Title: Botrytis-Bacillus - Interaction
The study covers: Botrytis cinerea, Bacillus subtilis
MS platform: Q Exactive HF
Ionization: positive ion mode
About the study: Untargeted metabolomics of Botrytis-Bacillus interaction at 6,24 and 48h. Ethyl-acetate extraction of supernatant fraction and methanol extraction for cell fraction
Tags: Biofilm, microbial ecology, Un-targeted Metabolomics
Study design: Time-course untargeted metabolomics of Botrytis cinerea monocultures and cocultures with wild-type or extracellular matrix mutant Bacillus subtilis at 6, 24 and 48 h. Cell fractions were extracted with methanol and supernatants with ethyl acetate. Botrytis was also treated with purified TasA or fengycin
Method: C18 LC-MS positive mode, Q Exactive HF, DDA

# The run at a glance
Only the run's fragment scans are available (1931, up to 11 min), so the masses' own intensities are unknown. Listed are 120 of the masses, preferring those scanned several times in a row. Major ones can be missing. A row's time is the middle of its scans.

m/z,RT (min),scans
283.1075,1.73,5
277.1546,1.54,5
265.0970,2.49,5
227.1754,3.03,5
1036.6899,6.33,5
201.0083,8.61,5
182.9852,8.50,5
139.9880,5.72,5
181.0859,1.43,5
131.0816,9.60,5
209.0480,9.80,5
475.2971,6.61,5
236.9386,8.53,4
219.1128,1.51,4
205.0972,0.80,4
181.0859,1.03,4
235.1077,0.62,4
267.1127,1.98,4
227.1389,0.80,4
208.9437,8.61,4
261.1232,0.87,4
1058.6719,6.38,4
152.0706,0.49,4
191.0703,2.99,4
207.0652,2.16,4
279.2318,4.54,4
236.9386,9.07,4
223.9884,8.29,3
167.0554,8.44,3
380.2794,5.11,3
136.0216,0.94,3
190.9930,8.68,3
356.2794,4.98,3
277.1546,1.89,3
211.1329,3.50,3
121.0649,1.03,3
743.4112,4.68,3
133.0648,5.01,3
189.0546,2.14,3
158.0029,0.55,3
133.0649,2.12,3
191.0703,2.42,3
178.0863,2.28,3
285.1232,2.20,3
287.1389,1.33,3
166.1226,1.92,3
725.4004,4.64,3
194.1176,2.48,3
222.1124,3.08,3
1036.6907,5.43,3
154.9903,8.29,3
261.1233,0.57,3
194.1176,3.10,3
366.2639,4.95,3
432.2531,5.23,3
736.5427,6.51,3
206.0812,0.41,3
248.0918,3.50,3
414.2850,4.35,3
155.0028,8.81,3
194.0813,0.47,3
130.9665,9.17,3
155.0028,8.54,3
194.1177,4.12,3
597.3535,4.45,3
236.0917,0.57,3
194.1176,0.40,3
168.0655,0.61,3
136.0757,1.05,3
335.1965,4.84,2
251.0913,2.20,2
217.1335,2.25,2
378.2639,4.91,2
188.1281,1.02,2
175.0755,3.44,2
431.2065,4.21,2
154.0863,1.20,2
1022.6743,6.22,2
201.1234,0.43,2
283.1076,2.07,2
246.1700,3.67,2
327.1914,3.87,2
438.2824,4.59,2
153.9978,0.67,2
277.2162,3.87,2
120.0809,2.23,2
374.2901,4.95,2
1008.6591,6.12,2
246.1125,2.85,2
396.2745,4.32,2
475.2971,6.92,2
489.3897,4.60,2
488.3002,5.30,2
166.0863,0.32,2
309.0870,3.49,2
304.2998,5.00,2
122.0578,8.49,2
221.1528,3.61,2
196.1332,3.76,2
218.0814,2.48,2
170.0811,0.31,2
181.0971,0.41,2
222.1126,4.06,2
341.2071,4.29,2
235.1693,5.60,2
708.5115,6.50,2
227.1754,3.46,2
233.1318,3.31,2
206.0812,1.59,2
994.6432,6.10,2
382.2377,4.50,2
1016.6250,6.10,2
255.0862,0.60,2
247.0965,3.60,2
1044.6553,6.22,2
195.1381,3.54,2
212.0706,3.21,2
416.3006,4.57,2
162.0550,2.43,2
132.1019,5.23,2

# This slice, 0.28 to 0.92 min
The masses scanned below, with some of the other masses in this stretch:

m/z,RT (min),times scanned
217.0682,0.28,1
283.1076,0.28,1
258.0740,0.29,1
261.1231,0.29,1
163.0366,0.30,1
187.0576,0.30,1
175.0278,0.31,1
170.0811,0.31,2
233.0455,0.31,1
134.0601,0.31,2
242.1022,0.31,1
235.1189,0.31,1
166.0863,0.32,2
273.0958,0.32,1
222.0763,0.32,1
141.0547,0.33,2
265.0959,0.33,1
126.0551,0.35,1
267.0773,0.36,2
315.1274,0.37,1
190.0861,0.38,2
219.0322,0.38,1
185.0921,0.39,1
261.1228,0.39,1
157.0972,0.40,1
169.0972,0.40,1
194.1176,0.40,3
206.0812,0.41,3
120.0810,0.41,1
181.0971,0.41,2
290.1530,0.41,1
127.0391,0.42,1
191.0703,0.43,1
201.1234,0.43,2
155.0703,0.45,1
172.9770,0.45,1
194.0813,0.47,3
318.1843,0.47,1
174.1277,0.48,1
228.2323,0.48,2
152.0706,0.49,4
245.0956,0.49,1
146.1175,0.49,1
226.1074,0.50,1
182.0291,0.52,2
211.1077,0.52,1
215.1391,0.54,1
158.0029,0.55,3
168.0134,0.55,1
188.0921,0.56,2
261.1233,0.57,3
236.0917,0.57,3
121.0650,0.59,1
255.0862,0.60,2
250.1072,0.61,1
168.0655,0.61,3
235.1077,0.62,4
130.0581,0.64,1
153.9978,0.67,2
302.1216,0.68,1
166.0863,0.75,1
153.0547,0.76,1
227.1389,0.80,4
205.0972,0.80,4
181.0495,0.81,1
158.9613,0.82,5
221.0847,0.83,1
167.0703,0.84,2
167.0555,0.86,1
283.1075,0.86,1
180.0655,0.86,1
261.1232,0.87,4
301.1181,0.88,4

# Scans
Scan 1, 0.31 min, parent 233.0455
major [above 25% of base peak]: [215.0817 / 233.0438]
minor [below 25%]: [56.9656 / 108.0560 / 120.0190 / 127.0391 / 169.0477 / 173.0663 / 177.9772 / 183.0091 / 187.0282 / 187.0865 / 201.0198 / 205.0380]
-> Losses from the precursor: CH4O to 201.0198. Low-mass fragments fit 127.0391 C6H7O3+, 108.0560 C5H6N3+. Formula: undetermined. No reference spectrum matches.

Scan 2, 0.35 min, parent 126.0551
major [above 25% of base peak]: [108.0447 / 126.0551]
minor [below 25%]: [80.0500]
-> C6H8NO2+; most likely C6H7NO2 as [M+H]+. No structure assigned.
Peak assignments: 80.0500 = C5H6N+ (CH2O2 lost); 108.0447 = C6H6NO+ (H2O lost); 126.0551 = C6H8NO2+ precursor

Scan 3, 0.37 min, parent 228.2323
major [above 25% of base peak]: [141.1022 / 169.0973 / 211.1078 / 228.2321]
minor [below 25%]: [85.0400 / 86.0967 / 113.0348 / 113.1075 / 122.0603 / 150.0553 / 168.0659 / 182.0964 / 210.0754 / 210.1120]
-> Best ion formula, uncertain: C14H30NO+. This scan alone may not settle the call. Much of the strong signal is not assigned to this ion.

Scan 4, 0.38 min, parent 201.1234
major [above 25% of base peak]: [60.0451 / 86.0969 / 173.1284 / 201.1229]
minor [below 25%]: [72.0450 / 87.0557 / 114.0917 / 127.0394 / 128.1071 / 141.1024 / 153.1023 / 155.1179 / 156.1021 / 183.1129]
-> C9H17N2O3+; most likely C9H16N2O3 as [M+H]+. No structure assigned. Class: Carboxylic acids and derivatives.
Peak assignments: 60.0451 = C2H6NO+; 72.0450 = C3H6NO+; 86.0969 = C5H12N+; 87.0557 = C3H7N2O+; 114.0917 = C6H12NO+ (C3H5NO2 lost); 127.0394 = C6H7O3+ (C3H10N2 lost); 128.1071 = C7H14NO+ (C2H3NO2 lost); 141.1024 = C7H13N2O+ (C2H4O2 lost); 153.1023 = C8H13N2O+ (CH4O2 lost); 155.1179 = C8H15N2O+ (CH2O2 lost); 156.1021 = C8H14NO2+ (CH3NO lost); 173.1284 = C8H17N2O2+ (CO lost); 183.1129 = C9H15N2O2+ (H2O lost); 201.1229 = C9H17N2O3+ precursor

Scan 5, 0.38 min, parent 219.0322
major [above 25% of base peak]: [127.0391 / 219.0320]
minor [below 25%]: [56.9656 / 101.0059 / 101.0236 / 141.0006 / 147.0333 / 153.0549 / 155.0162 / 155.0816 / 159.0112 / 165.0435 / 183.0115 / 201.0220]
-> Best ion formula, uncertain: C8H11O5S+.
Peak assignments: 101.0059 = C4H5OS+; 101.0236 = C4H5O3+; 127.0391 = C6H7O3+ (C2H4O2S lost); 141.0006 = C6H5O2S+ (C2H6O3 lost); 153.0549 = C8H9O3+ (H2O2S lost); 155.0162 = C7H7O2S+ (CH2O2 + H2O lost); 159.0112 = C6H7O3S+ (C2H4O2 lost); 183.0115 = C8H7O3S+ (2 H2O lost); 201.0220 = C8H9O4S+ (H2O lost); 219.0320 = C8H11O5S+ precursor

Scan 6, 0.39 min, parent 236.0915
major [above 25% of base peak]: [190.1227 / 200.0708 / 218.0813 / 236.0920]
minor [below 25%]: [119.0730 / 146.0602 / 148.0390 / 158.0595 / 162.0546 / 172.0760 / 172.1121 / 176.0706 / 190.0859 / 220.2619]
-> Composition C12H14NO4+; not identified further.
Peak assignments: 119.0730 = C8H9N+•; 146.0602 = C9H8NO+ (C3H6O3 lost); 148.0390 = C8H6NO2+ (C4H8O2 lost); 158.0595 = C10H8NO+ (C2H6O3 lost); 162.0546 = C9H8NO2+ (C3H6O2 lost); 172.0760 = C11H10NO+ (CH2O2 + H2O lost); 176.0706 = C10H10NO2+ (C2H4O2 lost); 190.0859 = C11H12NO2+ (CH2O2 lost); 200.0708 = C12H10NO2+ (2 H2O lost); 218.0813 = C12H12NO3+ (H2O lost); 236.0920 = C12H14NO4+ precursor

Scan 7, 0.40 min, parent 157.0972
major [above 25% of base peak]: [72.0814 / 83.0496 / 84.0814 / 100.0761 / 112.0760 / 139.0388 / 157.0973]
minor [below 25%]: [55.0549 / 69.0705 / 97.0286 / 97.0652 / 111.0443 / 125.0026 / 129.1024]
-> C7H13N2O2+; most likely C7H12N2O2 as [M+H]+. No structure assigned. Class: Carboxylic acids and derivatives.
Peak assignments: 55.0549 = C4H7+; 69.0705 = C5H9+ (C2H4N2O2 lost); 72.0814 = C4H10N+ (C3H3NO2 lost); 83.0496 = C5H7O+ (C2H6N2O lost); 84.0814 = C5H10N+ (C2H3NO2 lost); 97.0286 = C5H5O2+ (C2H8N2 lost); 97.0652 = C6H9O+ (CH4N2O lost); 100.0761 = C5H10NO+ (C2H3NO lost); 111.0443 = C6H7O2+ (CH6N2 lost); 112.0760 = C6H10NO+ (CH3NO lost); 129.1024 = C6H13N2O+ (CO lost); 157.0973 = C7H13N2O2+ precursor
Possible structures for C7H12N2O2 [M+H]+ (probability): CC(C)C1NC(=O)CNC1=O: 7%; 3-propylpiperazine-2,5-dione, CCCC1NC(=O)CNC1=O: 3%; something else: 90%

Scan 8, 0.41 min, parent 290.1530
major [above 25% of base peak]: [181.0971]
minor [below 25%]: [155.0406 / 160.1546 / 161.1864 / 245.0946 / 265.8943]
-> Losses from the precursor: C2H7N to 245.0946. Candidate ion formulas, none certain: C12H24N3O3S+, score 0.17. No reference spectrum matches.

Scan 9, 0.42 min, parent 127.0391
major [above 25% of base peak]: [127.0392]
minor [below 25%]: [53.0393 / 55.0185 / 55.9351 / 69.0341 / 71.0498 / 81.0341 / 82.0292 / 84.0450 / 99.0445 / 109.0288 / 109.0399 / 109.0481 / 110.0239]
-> Composition C6H7O3+; not identified further. Class: Pyrans.
Peak assignments: 53.0393 = C4H5+ (C2H2O3 lost); 55.0185 = C3H3O+ (C3H4O2 lost); 69.0341 = C4H5O+ (C2H2O2 lost); 71.0498 = C4H7O+ (C2O2 lost); 81.0341 = C5H5O+ (CH2O2 lost); 99.0445 = C5H7O2+ (CO lost); 109.0288 = C6H5O2+ (H2O lost); 127.0392 = C6H7O3+ precursor

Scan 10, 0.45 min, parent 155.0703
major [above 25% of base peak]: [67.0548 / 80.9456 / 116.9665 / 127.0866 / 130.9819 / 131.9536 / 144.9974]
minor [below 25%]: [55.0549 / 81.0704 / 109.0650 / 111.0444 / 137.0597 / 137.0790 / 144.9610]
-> Losses from the precursor: H2O to 137.0597, CH2O2 to 109.0650, C2H2O3 to 81.0704. Low-mass fragments fit 111.0444 C6H7O2+, 109.0650 C7H9O+, 81.0704 C6H9+, 67.0548 C5H7+. Formula: undetermined. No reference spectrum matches.

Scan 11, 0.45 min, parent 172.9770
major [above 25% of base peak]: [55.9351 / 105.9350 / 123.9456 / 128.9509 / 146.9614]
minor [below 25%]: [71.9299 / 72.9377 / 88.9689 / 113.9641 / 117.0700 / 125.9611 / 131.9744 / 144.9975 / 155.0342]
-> Likely inorganic or metal-containing ion.

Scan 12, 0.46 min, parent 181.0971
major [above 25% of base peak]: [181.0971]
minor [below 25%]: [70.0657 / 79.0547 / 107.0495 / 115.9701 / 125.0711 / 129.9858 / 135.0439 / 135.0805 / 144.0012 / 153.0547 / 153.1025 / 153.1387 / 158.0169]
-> Best ion formula, uncertain: C9H13N2O2+.
Peak assignments: 70.0657 = C4H8N+; 79.0547 = C6H7+; 107.0495 = C7H7O+ (C2H6N2O lost); 125.0711 = C6H9N2O+ (C3H4O lost); 135.0439 = C8H7O2+ (CH6N2 lost); 153.1025 = C8H13N2O+ (CO lost); 181.0971 = C9H13N2O2+ precursor

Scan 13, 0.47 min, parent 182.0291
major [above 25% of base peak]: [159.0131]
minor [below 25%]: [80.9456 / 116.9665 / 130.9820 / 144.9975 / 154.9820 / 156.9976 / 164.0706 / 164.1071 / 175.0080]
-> Likely inorganic or metal-containing ion. This scan alone may not settle the call.

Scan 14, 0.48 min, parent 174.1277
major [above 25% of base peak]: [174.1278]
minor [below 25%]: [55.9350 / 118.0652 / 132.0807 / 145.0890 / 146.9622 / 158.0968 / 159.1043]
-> [M+H]+ of C12H15N; probably 2,2,4-Trimethyl-1,2-dihydroquinoline, CC1=CC(C)(C)Nc2ccccc21 or a near isomer.
Peak assignments: 118.0652 = C8H8N+ (C4H8 lost); 132.0807 = C9H10N+ (C3H6 lost); 145.0890 = C10H11N+•; 158.0968 = C11H12N+ (CH4 lost); 159.1043 = C11H13N+•; 174.1278 = C12H16N+ precursor
Possible structures for C12H15N [M+H]+ (probability): 2,2,4-Trimethyl-1,2-dihydroquinoline, CC1=CC(C)(C)Nc2ccccc21: 48%; something else: 52%

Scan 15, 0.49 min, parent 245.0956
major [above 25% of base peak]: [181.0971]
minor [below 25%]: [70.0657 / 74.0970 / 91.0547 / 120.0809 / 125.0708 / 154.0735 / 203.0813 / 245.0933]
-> Tentatively Cyclo(L-Pro-OMet), C[S+]([O-])CCC1NC(=O)C2CCCN2C1=O or a related isomer (C10H16N2O3S, [M+H]+). Class: Carboxylic acids and derivatives.
Peak assignments: 70.0657 = C4H8N+; 91.0547 = C7H7+; 120.0809 = C8H10N+; 125.0708 = C6H9N2O+; 181.0971 = C9H13N2O2+ (CH4OS lost); 245.0933 = C10H17N2O3S+ precursor

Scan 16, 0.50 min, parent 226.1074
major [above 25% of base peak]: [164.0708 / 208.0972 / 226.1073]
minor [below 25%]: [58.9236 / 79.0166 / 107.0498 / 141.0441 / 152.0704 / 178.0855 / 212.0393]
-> C11H16NO4+; most likely C11H15NO4 as [M+H]+. No structure assigned.
Peak assignments: 107.0498 = C7H7O+; 152.0704 = C8H10NO2+ (C3H6O2 lost); 164.0708 = C9H10NO2+ (C2H6O2 lost); 208.0972 = C11H14NO3+ (H2O lost); 226.1073 = C11H16NO4+ precursor
Possible structures for C11H15NO4 [M+H]+ (probability): N-[4-(2,3-dihydroxypropoxy)phenyl]acetamide, CC(=O)Nc1ccc(OCC(O)CO)cc1: 14%; something else: 86%

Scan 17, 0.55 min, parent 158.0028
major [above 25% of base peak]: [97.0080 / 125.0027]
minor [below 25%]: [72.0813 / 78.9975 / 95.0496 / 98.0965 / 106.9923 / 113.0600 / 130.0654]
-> Formula: undetermined. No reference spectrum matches.

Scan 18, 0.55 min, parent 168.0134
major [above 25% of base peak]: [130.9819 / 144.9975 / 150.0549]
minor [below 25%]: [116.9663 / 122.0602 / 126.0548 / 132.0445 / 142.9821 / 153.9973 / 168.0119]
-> Likely inorganic or metal-containing ion. This scan alone may not settle the call.

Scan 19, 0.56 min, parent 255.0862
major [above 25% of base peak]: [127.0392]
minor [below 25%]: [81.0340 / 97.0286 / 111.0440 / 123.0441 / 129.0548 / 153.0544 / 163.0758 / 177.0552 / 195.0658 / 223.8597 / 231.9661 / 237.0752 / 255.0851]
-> C12H15O6+; most likely C12H14O6 as [M+H]+. No structure assigned.
Peak assignments: 81.0340 = C5H5O+; 111.0440 = C6H7O2+; 123.0441 = C7H7O2+; 127.0392 = C6H7O3+; 129.0548 = C6H9O3+; 153.0544 = C8H9O3+; 163.0758 = C10H11O2+ (C2H4O4 lost); 177.0552 = C10H9O3+ (C2H6O3 lost); 195.0658 = C10H11O4+ (C2H4O2 lost); 255.0851 = C12H15O6+ precursor

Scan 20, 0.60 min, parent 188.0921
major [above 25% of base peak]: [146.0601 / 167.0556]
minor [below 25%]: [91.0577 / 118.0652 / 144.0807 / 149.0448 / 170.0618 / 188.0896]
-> Likely siloxane background ion.

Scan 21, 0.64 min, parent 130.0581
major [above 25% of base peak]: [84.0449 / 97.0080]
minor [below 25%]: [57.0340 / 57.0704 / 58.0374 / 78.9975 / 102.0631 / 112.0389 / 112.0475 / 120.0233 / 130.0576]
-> Best ion formula, uncertain: C6H9O3+. The selected precursor is its M+1 isotope peak.

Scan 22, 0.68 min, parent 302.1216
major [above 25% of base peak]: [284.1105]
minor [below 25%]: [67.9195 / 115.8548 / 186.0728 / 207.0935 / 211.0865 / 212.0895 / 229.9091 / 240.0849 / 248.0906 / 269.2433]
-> Best ion formula, uncertain: C16H17N2O4+. The selected precursor is its M+1 isotope peak.

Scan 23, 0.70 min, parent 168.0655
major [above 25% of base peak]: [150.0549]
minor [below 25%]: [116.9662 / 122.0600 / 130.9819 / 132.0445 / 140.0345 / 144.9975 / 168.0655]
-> C8H10NO3+; most likely C8H9NO3 as [M+H]+. No structure assigned.
Peak assignments: 122.0600 = C7H8NO+ (CH2O2 lost); 132.0445 = C8H6NO+ (2 H2O lost); 150.0549 = C8H8NO2+ (H2O lost); 168.0655 = C8H10NO3+ precursor

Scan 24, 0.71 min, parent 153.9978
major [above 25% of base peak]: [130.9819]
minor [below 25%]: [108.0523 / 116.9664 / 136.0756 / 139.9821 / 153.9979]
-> Likely inorganic or metal-containing ion.

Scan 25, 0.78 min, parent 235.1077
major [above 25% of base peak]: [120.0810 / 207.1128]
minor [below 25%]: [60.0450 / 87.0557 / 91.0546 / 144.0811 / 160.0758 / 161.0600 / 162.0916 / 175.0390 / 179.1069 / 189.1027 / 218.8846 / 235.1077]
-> Tentatively CYCLO(-PHE-SER), O=C1NC(Cc2ccccc2)C(=O)NC1CO or a related isomer (C12H14N2O3, [M+H]+). Class: Carboxylic acids and derivatives.
Peak assignments: 60.0450 = C2H6NO+; 87.0557 = C3H7N2O+; 91.0546 = C7H7+; 120.0810 = C8H10N+; 144.0811 = C10H10N+ (C2H5NO3 lost); 160.0758 = C10H10NO+ (C2H5NO2 lost); 162.0916 = C10H12NO+ (C2H3NO2 lost); 175.0390 = C10H7O3+ (C2H8N2 lost); 179.1069 = C11H15O2+ (CN2O lost); 207.1128 = C11H15N2O2+ (CO lost); 235.1077 = C12H15N2O3+ precursor

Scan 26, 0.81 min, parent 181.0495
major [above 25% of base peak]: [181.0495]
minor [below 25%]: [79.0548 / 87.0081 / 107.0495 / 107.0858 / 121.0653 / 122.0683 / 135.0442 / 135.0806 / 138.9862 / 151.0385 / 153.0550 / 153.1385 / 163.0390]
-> Composition C9H9O4+; not identified further.
Peak assignments: 79.0548 = C6H7+; 87.0081 = C3H3O3+ (C6H6O lost); 107.0495 = C7H7O+ (C2H2O3 lost); 135.0442 = C8H7O2+ (CH2O2 lost); 151.0385 = C8H7O3+ (CH2O lost); 153.0550 = C8H9O3+ (CO lost); 163.0390 = C9H7O3+ (H2O lost); 181.0495 = C9H9O4+ precursor

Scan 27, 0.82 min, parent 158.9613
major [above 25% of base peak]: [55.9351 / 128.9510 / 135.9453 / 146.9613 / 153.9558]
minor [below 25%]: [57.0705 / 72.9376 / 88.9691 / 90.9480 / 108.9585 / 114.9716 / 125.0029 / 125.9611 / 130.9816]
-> Likely salt cluster ion.

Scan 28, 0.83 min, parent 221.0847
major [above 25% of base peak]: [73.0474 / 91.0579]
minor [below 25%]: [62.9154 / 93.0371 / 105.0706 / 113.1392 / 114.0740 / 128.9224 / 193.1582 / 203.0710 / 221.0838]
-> Likely metal adduct ion. This scan alone may not settle the call.

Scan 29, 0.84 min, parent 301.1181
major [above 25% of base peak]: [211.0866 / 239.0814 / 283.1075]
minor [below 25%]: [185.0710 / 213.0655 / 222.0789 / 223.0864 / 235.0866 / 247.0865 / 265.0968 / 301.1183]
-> [M+H]+ of C16H16N2O4; best candidate, uncertain: 3,4,5-trihydroxy-1-(9H-pyrido[3,4-b]indol-1-yl)pentan-1-one, O=C(CC(O)C(O)CO)c1nccc2c1[nH]c1ccccc12. Class: Harmala alkaloids.
Peak assignments: 185.0710 = C11H9N2O+; 211.0866 = C13H11N2O+ (C3H6O3 lost); 235.0866 = C15H11N2O+; 239.0814 = C14H11N2O2+ (C2H6O2 lost); 247.0865 = C16H11N2O+ (3 H2O lost); 283.1075 = C16H15N2O3+ (H2O lost); 301.1183 = C16H17N2O4+ precursor
Possible structures for C16H16N2O4 [M+H]+ (probability): 3,4,5-trihydroxy-1-(9H-pyrido[3,4-b]indol-1-yl)pentan-1-one, O=C(CC(O)C(O)CO)c1nccc2c1[nH]c1ccccc12: 64%; 3,4,5-trihydroxy-2-(9H-pyrido[3,4-b]indol-1-yl)pentanal, O=CC(c1nccc2c1[nH]c1ccccc12)C(O)C(O)CO: 3%; something else: 33%

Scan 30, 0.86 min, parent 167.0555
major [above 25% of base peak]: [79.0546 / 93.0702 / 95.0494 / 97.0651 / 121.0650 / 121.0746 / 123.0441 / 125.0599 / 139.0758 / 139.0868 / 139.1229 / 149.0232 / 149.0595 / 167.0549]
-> Low-mass fragments fit 97.0651 C6H9O+. Formula: undetermined. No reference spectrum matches.

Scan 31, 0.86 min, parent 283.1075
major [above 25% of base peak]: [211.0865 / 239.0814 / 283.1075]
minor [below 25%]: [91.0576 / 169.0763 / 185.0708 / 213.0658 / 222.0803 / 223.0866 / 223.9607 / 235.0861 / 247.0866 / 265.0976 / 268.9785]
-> C16H15N2O3+; most likely C16H14N2O3 as [M+H]+. No structure assigned.
Peak assignments: 169.0763 = C11H9N2+; 185.0708 = C11H9N2O+ (C5H6O2 lost); 211.0865 = C13H11N2O+ (C3H4O2 lost); 213.0658 = C12H9N2O2+ (C4H6O lost); 223.0866 = C14H11N2O+ (C2H4O2 lost); 239.0814 = C14H11N2O2+ (C2H4O lost); 247.0866 = C16H11N2O+ (2 H2O lost); 265.0976 = C16H13N2O2+ (H2O lost); 283.1075 = C16H15N2O3+ precursor

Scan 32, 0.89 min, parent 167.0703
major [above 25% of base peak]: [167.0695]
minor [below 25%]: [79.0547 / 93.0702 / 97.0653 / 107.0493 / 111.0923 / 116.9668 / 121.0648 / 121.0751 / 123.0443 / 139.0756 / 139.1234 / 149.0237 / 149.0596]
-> Losses from the precursor: H2O to 149.0596, CO to 139.0756, CH2O2 to 121.0648, C2H2O3 to 93.0702. Low-mass fragments fit 139.0756 C8H11O2+, 123.0443 C7H7O2+, 121.0648 C8H9O+, 107.0493 C7H7O+, 97.0653 C6H9O+, 93.0702 C7H9+, 79.0547 C6H7+. Formula: undetermined. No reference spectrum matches.

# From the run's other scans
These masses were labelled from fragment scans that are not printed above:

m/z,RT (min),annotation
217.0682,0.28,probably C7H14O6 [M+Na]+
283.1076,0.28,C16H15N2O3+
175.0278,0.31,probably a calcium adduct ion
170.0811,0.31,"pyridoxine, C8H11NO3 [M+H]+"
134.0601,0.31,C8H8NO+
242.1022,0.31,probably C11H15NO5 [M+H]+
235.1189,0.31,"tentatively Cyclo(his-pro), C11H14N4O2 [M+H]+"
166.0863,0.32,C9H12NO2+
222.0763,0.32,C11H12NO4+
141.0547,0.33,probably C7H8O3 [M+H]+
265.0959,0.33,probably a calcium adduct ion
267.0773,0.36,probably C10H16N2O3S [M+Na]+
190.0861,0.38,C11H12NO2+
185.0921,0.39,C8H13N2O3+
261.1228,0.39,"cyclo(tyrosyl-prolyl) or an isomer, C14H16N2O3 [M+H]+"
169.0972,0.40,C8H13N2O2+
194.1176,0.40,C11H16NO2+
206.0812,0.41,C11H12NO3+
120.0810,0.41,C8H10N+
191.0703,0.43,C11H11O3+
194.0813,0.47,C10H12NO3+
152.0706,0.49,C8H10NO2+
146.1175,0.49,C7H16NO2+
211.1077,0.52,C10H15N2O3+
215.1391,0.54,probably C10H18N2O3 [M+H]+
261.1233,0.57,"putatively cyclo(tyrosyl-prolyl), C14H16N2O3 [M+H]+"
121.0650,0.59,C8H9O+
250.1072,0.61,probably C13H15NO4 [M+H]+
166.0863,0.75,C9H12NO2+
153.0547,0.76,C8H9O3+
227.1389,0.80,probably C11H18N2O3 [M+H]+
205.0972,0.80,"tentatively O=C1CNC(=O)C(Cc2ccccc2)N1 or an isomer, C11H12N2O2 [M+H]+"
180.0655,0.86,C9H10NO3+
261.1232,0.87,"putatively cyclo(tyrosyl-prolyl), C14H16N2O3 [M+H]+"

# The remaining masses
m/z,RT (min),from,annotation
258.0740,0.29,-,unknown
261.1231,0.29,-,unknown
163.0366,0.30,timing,probably [M+Na]+ of the molecule that gives 141.0547 (C7H8O3)
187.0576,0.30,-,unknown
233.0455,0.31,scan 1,unknown
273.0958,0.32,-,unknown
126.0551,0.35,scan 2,probably C6H7NO2 [M+H]+
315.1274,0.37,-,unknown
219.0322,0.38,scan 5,tentatively C8H11O5S+
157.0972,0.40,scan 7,probably C7H12N2O2 [M+H]+
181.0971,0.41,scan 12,tentatively C9H13N2O2+
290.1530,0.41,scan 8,unknown
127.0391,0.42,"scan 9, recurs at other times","C6H7O3+ (perhaps background, or a peak's tail)"
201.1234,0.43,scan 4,probably C9H16N2O3 [M+H]+
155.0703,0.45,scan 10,unknown
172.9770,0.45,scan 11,probably an inorganic or metal-containing ion
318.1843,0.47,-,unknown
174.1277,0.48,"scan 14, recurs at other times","likely 2,2,4-Trimethyl-1,2-dihydroquinoline or an isomer, C12H15N [M+H]+, usually a lab contaminant (perhaps background, or a peak's tail)"
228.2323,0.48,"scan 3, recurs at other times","tentatively C14H30NO+ (the spectrum may be mixed) (perhaps background, or a peak's tail)"
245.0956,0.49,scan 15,"tentatively Cyclo(L-Pro-OMet) or an isomer, C10H16N2O3S [M+H]+"
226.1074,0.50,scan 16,probably C11H15NO4 [M+H]+
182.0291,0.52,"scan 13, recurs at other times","probably an inorganic or metal-containing ion (perhaps background, or a peak's tail)"
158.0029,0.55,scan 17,unknown
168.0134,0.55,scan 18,probably an inorganic or metal-containing ion
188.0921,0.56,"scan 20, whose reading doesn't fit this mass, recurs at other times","unknown (perhaps background, or a peak's tail)"
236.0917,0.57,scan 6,C12H14NO4+
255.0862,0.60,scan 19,probably C12H14O6 [M+H]+
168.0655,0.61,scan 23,probably C8H9NO3 [M+H]+
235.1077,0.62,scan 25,"tentatively CYCLO(-PHE-SER) or an isomer, C12H14N2O3 [M+H]+"
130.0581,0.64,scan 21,perhaps an isotope peak of C6H9O3+
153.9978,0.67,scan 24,probably an inorganic or metal-containing ion
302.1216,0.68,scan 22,perhaps an isotope peak of C16H17N2O4+
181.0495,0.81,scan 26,C9H9O4+
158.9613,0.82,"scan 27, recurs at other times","probably a salt cluster ion (perhaps background, or a peak's tail)"
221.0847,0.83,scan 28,probably a metal adduct ion
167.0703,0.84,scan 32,unknown
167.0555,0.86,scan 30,unknown
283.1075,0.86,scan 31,probably C16H14N2O3 [M+H]+
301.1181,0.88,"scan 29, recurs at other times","tentatively 3,4,5-trihydroxy-1-(9H-pyrido[3,4-b]indol-1-yl)pentan-1-one, C16H16N2O4 [M+H]+ (perhaps background, or a peak's tail)"

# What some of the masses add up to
- At 0.33 min, 2 masses probably come from one molecule, C7H8O3: 141.0547 [M+H]+ and 163.0366 [M+Na]+.